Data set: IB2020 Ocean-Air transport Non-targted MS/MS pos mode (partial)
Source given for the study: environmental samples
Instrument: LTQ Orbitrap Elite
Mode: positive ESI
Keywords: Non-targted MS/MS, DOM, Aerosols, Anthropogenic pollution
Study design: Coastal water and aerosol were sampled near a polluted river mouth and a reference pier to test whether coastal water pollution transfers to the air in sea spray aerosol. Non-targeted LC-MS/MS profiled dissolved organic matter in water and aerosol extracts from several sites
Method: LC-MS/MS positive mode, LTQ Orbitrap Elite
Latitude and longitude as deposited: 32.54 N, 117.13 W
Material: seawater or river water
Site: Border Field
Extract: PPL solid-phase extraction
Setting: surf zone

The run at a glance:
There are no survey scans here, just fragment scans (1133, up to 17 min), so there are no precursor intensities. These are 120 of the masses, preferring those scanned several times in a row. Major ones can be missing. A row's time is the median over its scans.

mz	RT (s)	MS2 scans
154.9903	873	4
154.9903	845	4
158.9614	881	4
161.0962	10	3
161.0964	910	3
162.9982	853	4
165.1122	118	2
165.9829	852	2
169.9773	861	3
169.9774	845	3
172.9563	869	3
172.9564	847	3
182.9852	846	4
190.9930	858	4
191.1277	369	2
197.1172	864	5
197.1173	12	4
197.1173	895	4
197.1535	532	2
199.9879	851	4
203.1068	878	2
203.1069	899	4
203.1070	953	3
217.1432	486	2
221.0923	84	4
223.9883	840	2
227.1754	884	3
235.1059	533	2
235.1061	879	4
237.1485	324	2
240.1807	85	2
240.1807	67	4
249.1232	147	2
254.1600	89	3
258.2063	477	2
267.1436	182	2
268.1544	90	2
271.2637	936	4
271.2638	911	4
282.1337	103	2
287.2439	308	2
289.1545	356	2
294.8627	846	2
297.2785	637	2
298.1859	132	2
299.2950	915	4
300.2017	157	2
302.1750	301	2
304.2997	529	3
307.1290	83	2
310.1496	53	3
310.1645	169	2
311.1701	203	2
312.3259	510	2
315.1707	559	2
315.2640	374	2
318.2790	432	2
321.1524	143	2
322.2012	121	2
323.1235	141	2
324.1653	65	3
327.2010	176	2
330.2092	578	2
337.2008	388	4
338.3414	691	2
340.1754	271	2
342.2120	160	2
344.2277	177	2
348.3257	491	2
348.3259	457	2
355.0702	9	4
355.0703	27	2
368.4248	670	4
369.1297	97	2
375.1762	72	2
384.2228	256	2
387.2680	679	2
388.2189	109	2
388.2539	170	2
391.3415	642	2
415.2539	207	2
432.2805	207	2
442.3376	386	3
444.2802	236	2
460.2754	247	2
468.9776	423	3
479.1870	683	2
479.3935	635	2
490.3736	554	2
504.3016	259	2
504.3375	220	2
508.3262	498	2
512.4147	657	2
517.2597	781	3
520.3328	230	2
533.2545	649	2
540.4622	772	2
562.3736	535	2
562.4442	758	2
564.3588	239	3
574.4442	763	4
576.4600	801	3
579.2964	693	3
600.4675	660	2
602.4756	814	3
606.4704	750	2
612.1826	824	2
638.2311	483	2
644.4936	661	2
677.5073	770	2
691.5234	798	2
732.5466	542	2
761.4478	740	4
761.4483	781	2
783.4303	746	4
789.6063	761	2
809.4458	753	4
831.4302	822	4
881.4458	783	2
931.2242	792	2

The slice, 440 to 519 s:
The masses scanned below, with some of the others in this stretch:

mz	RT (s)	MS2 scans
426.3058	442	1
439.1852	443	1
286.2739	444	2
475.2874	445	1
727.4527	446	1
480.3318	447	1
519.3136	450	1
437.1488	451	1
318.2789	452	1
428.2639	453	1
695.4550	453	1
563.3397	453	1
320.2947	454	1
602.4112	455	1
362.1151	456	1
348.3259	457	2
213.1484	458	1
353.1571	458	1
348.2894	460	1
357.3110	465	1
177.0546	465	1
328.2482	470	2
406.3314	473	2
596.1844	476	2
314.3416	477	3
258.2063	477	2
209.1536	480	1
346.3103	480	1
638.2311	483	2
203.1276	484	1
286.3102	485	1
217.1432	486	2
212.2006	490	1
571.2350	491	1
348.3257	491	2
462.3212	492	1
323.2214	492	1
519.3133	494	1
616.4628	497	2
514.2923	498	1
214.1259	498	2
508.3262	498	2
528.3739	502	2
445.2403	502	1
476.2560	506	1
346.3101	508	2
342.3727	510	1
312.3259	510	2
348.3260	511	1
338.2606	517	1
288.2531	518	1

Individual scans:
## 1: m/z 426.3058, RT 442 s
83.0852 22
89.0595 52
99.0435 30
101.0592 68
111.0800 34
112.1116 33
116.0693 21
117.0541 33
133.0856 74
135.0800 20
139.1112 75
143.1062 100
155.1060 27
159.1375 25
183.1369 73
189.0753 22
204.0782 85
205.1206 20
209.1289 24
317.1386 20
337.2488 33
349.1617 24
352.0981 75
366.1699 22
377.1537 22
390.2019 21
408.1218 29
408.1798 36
Ion formula C20H44NO8+; adduct and structure open. A better scan would help confirm this. (p = 0.98).
Peak assignments:
- 83.0852 C6H11+
- 89.0595 C4H9O2+
- 99.0435 C5H7O2+
- 101.0592 C5H9O2+
- 111.0800 C7H11O+
- 117.0541 C5H9O3+
- 133.0856 C6H13O3+
- 135.0800 C9H11O+
- 139.1112 C9H15O+
- 143.1062 C8H15O2+
- 155.1060 C9H15O2+
- 159.1375 C9H19O2+
- 183.1369 C11H19O2+
- 189.0753 C8H13O5+
- 205.1206 C13H17O2+

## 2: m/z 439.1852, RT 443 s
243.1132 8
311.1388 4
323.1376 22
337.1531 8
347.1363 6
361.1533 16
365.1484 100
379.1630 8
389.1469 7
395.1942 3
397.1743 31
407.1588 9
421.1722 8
Ion C24H27N2O6+, likely [M+H]+ of C24H26N2O6; structure open. (p = 0.88).
Peak assignments:
- 323.1376 C19H19N2O3+
- 337.1531 C20H21N2O3+
- 361.1533 C22H21N2O3+ (C2H6O3 lost)
- 365.1484 C21H21N2O4+ (C3H6O2 lost)
- 379.1630 C22H23N2O4+ (C2H4O2 lost)
- 389.1469 C23H21N2O4+
- 397.1743 C22H25N2O5+ (C2H2O lost)
- 407.1588 C23H23N2O5+ (CH4O lost)

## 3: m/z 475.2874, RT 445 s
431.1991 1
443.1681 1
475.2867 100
Ion formula C22H44NaO9+; adduct and structure open. Another ion of the same compound would help confirm this.

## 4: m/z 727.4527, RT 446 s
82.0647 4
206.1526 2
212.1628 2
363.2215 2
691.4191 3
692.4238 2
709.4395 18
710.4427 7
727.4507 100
Ion C41H63N2O9+, likely [M+H]+ of C41H62N2O9; structure open. A better scan would help confirm this. (p = 0.71).
Peak assignments:
- 82.0647 C5H8N+
- 206.1526 C13H20NO+
- 212.1628 C12H22NO2+
- 709.4395 C41H61N2O8+ (H2O lost)
- 727.4507 precursor

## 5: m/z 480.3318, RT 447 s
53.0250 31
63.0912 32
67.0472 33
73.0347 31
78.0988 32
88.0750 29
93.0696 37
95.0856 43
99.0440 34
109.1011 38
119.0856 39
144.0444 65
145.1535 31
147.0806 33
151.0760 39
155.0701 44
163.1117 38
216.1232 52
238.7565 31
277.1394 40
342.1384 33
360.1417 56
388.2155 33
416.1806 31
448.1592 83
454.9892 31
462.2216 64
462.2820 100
Best ion formula, uncertain: C27H46NO6+.

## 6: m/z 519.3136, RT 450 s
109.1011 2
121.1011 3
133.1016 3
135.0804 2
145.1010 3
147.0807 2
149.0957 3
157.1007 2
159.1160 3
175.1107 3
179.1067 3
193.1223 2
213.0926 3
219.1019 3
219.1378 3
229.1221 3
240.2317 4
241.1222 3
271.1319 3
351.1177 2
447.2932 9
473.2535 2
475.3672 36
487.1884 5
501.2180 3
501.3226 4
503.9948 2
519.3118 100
Best ion formula, uncertain: C24H48NaO10+. A better scan would help confirm this.

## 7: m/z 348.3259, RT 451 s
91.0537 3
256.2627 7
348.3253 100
Ion C23H42NO+, likely [M]+ of C23H42NO; structure open. (p = 0.84). Likely class: Benzene and substituted derivatives. A better scan would help confirm this.
Peak assignments:
- 91.0537 C7H7+
- 256.2627 C16H34NO+ (C7H8 lost)
- 348.3253 precursor
Candidates for C23H42NO [M]+, with the chance of each:
- 0.06 CCCCCCCCCCCCC(O)C[N+](C)(C)Cc1ccccc1 (in silico)
- 0.04 CCCCCCCCCCCCCC(O)[N+](C)(C)Cc1ccccc1 (in silico)
- 0.03 benzyl-(1-hydroxytetradecan-2-yl)-dimethylazanium, CCCCCCCCCCCCC(CO)[N+](C)(C)Cc1ccccc1
- 0.03 C[N+](C)(CCCCCCCCCCCCCCO)Cc1ccccc1 (in silico)
- 0.84 other

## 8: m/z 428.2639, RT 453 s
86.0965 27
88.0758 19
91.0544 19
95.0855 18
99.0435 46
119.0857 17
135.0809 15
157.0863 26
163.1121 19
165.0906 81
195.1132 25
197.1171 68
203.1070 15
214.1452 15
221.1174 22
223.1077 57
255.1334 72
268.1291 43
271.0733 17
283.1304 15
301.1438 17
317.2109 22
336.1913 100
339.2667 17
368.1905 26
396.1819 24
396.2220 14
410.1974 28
Best ion formula, uncertain: C22H38NO7+. A better scan would help confirm this. (p = 0.81).
Peak assignments:
- 86.0965 C5H12N+
- 88.0758 C4H10NO+
- 91.0544 C7H7+
- 95.0855 C7H11+
- 99.0435 C5H7O2+
- 119.0857 C9H11+
- 157.0863 C8H13O3+
- 163.1121 C11H15O+
- 165.0906 C10H13O2+
- 197.1171 C11H17O3+
- 268.1291 C14H20O5+•
- 317.2109 C20H29O3+
- 336.1913 C19H28O5+•

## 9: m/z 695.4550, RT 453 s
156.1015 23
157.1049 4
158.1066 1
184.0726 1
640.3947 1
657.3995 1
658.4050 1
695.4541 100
Ion formula C33H68NaO13+; adduct and structure open. Another ion of the same compound would help confirm this.

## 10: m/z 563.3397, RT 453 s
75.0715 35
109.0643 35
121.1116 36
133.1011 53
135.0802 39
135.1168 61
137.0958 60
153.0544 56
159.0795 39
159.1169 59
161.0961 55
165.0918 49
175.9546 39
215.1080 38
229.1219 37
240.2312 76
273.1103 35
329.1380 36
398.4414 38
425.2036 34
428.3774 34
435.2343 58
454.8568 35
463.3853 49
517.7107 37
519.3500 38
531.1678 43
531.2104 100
Best ion formula, uncertain: C26H52NaO11+. Another ion of the same compound would help confirm this.

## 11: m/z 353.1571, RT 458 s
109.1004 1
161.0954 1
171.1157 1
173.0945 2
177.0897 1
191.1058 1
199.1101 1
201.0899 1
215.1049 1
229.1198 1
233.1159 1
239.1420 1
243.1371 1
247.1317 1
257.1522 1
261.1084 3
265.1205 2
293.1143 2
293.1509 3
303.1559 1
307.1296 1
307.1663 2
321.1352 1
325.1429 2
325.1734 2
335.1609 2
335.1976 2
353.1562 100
Best ion formula, uncertain: C16H26NaO7+. Another ion of the same compound would help confirm this.

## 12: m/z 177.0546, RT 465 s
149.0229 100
Tentatively Monoethyl phthalate, CCOC(=O)c1ccccc1C(=O)O (C10H10O4, [M+H-H2O]+). (p = 0.63).
Peak assignments:
- 149.0229 C8H5O3+ (C2H4 lost)
Candidates for C10H10O4 [M+H-H2O]+, with the chance of each:
- 0.63 Monoethyl phthalate, CCOC(=O)c1ccccc1C(=O)O
- 0.37 other

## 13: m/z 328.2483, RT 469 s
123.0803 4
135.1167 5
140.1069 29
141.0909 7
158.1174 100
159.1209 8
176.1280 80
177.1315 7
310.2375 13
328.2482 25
Likely CC(C)CC1NC(=O)CCCCCCCC(C)OC(=O)CC1O or a close isomer (C18H33NO4, [M+H]+). (p = 0.77).
Peak assignments:
- 123.0803 C8H11O+
- 135.1167 C10H15+
- 140.1069 C8H14NO+
- 141.0909 C8H13O2+
- 158.1174 C8H16NO2+
- 176.1280 C8H18NO3+
- 328.2482 precursor
Candidates for C18H33NO4 [M+H]+, with the chance of each:
- 0.32 CC(C)CC1NC(=O)CCCCCCCC(C)OC(=O)CC1O
- 0.68 other

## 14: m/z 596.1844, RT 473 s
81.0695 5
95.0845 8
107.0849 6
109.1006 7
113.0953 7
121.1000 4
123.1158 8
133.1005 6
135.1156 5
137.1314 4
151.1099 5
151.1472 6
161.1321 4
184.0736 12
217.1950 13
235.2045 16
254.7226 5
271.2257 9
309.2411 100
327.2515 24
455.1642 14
Precursor loses C2H8NO4P to 455.1642. By mass alone: 151.1472 C11H19+, 133.1005 C10H13+, 113.0953 C7H13O+, 109.1006 C8H13+, 107.0849 C8H11+, 81.0695 C6H9+. Formula: undetermined. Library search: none.

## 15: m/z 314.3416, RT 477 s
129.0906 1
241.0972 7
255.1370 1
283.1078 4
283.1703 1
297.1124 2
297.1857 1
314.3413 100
Best ion formula, uncertain: C20H44NO+. A better scan would help confirm this.

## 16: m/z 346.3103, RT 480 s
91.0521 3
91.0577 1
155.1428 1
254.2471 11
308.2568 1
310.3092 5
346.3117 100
Formula candidates: C23H40NO+ 0.84. If right, neutral C23H39NO, [M+H]+. If C23H40NO+: fragment formulas: 254.2471 C16H32NO+, 155.1428 C10H19O+. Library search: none.

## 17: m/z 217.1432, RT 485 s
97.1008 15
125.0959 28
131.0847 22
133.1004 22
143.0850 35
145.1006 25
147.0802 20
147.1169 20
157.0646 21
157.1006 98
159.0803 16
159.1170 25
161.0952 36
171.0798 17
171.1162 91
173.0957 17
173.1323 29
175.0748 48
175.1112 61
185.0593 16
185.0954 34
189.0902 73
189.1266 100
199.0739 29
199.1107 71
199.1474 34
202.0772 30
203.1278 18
Best ion formula, uncertain: C11H21O4+. A better scan would help confirm this.

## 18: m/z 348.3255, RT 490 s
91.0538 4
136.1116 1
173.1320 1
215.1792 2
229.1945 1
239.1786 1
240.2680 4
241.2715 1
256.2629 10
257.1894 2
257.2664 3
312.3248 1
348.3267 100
Ion C23H42NO+, likely [M]+ of C23H42NO; structure open. (p = 0.82). Likely class: Benzene and substituted derivatives.
Peak assignments:
- 91.0538 C7H7+
- 136.1116 C9H14N+
- 173.1320 C13H17+
- 240.2680 C16H34N+
- 256.2629 C16H34NO+ (C7H8 lost)
- 348.3267 precursor
Candidates for C23H42NO [M]+, with the chance of each:
- 0.16 CCCCCCCCCCCCC(O)C[N+](C)(C)Cc1ccccc1 (in silico)
- 0.84 other

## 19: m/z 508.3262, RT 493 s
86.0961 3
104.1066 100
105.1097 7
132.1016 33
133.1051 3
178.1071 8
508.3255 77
Likely CCC=CCC=CCC=CCC=CCC=CCC(=O)OCC(O)COC(OCC[N+](C)(C)C)C(=O)[O-] or a close isomer (C28H45NO7, [M+H]+). (p = 0.71).
Peak assignments:
- 104.1066 C5H14NO+
- 132.1016 C6H14NO2+
- 178.1071 C7H16NO4+
- 508.3255 precursor

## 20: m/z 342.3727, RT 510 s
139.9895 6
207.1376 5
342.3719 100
Ion formula C22H48NO+; adduct and structure open. A better scan would help confirm this.

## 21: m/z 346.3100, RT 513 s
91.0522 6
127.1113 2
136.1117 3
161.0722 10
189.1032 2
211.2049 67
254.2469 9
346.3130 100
Formula candidates: C23H40NO+ 0.89. If right, neutral C23H39NO, [M+H]+. If C23H40NO+: assigned product ions: 254.2469 C16H32NO+, 211.2049 C14H27O+, 136.1117 C9H14N+. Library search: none.

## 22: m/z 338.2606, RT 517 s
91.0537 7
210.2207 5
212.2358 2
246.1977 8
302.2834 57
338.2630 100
Precursor loses HCl to 302.2834. By mass alone: 91.0537 C7H7+. Formula candidates: C21H37ClN+ 0.10. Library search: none.

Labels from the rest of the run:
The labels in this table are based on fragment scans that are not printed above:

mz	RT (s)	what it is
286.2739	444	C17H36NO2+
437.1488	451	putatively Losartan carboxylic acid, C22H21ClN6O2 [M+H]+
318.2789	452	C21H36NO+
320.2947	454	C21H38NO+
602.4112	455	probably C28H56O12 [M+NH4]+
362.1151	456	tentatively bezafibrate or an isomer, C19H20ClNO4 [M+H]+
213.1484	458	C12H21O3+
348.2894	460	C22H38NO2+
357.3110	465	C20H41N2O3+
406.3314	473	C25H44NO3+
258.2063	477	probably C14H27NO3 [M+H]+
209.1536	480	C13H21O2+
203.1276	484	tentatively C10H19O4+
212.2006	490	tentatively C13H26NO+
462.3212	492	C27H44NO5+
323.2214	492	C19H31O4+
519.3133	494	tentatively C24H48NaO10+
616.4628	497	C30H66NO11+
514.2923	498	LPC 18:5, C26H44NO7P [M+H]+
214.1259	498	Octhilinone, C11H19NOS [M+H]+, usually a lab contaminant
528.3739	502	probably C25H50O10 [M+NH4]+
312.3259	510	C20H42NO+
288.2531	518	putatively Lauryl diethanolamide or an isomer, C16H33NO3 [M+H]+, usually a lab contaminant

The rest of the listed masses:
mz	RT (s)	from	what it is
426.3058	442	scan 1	probably C20H44NO8+
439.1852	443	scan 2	probably C24H26N2O6 [M+H]+
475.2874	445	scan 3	probably C22H44NaO9+
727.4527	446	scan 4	probably C41H62N2O9 [M+H]+
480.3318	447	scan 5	tentatively C27H46NO6+
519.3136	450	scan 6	tentatively C24H48NaO10+
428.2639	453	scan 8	tentatively C22H38NO7+
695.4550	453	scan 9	probably C33H68NaO13+
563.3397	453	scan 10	tentatively C26H52NaO11+
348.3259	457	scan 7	probably C23H42NO [M]+
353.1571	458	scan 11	tentatively C16H26NaO7+
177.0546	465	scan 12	tentatively Monoethyl phthalate, C10H10O4 [M+H-H2O]+, usually a lab contaminant
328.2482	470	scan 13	likely CC(C)CC1NC(=O)CCCCCCCC(C)OC(=O)CC1O or an isomer, C18H33NO4 [M+H]+
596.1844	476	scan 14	not assigned
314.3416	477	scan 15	tentatively C20H44NO+
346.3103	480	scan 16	not assigned
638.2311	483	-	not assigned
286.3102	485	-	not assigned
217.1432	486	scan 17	tentatively C11H21O4+
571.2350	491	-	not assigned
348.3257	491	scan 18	probably C23H42NO [M]+
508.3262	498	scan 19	likely CCC=CCC=CCC=CCC=CCC=CCC(=O)OCC(O)COC(OCC[N+](C)(C)C)C(=O)[O-] or an isomer, C28H45NO7 [M+H]+
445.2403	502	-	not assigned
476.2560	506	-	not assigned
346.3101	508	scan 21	not assigned
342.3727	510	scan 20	probably C22H48NO+
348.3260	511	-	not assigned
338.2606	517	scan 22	not assigned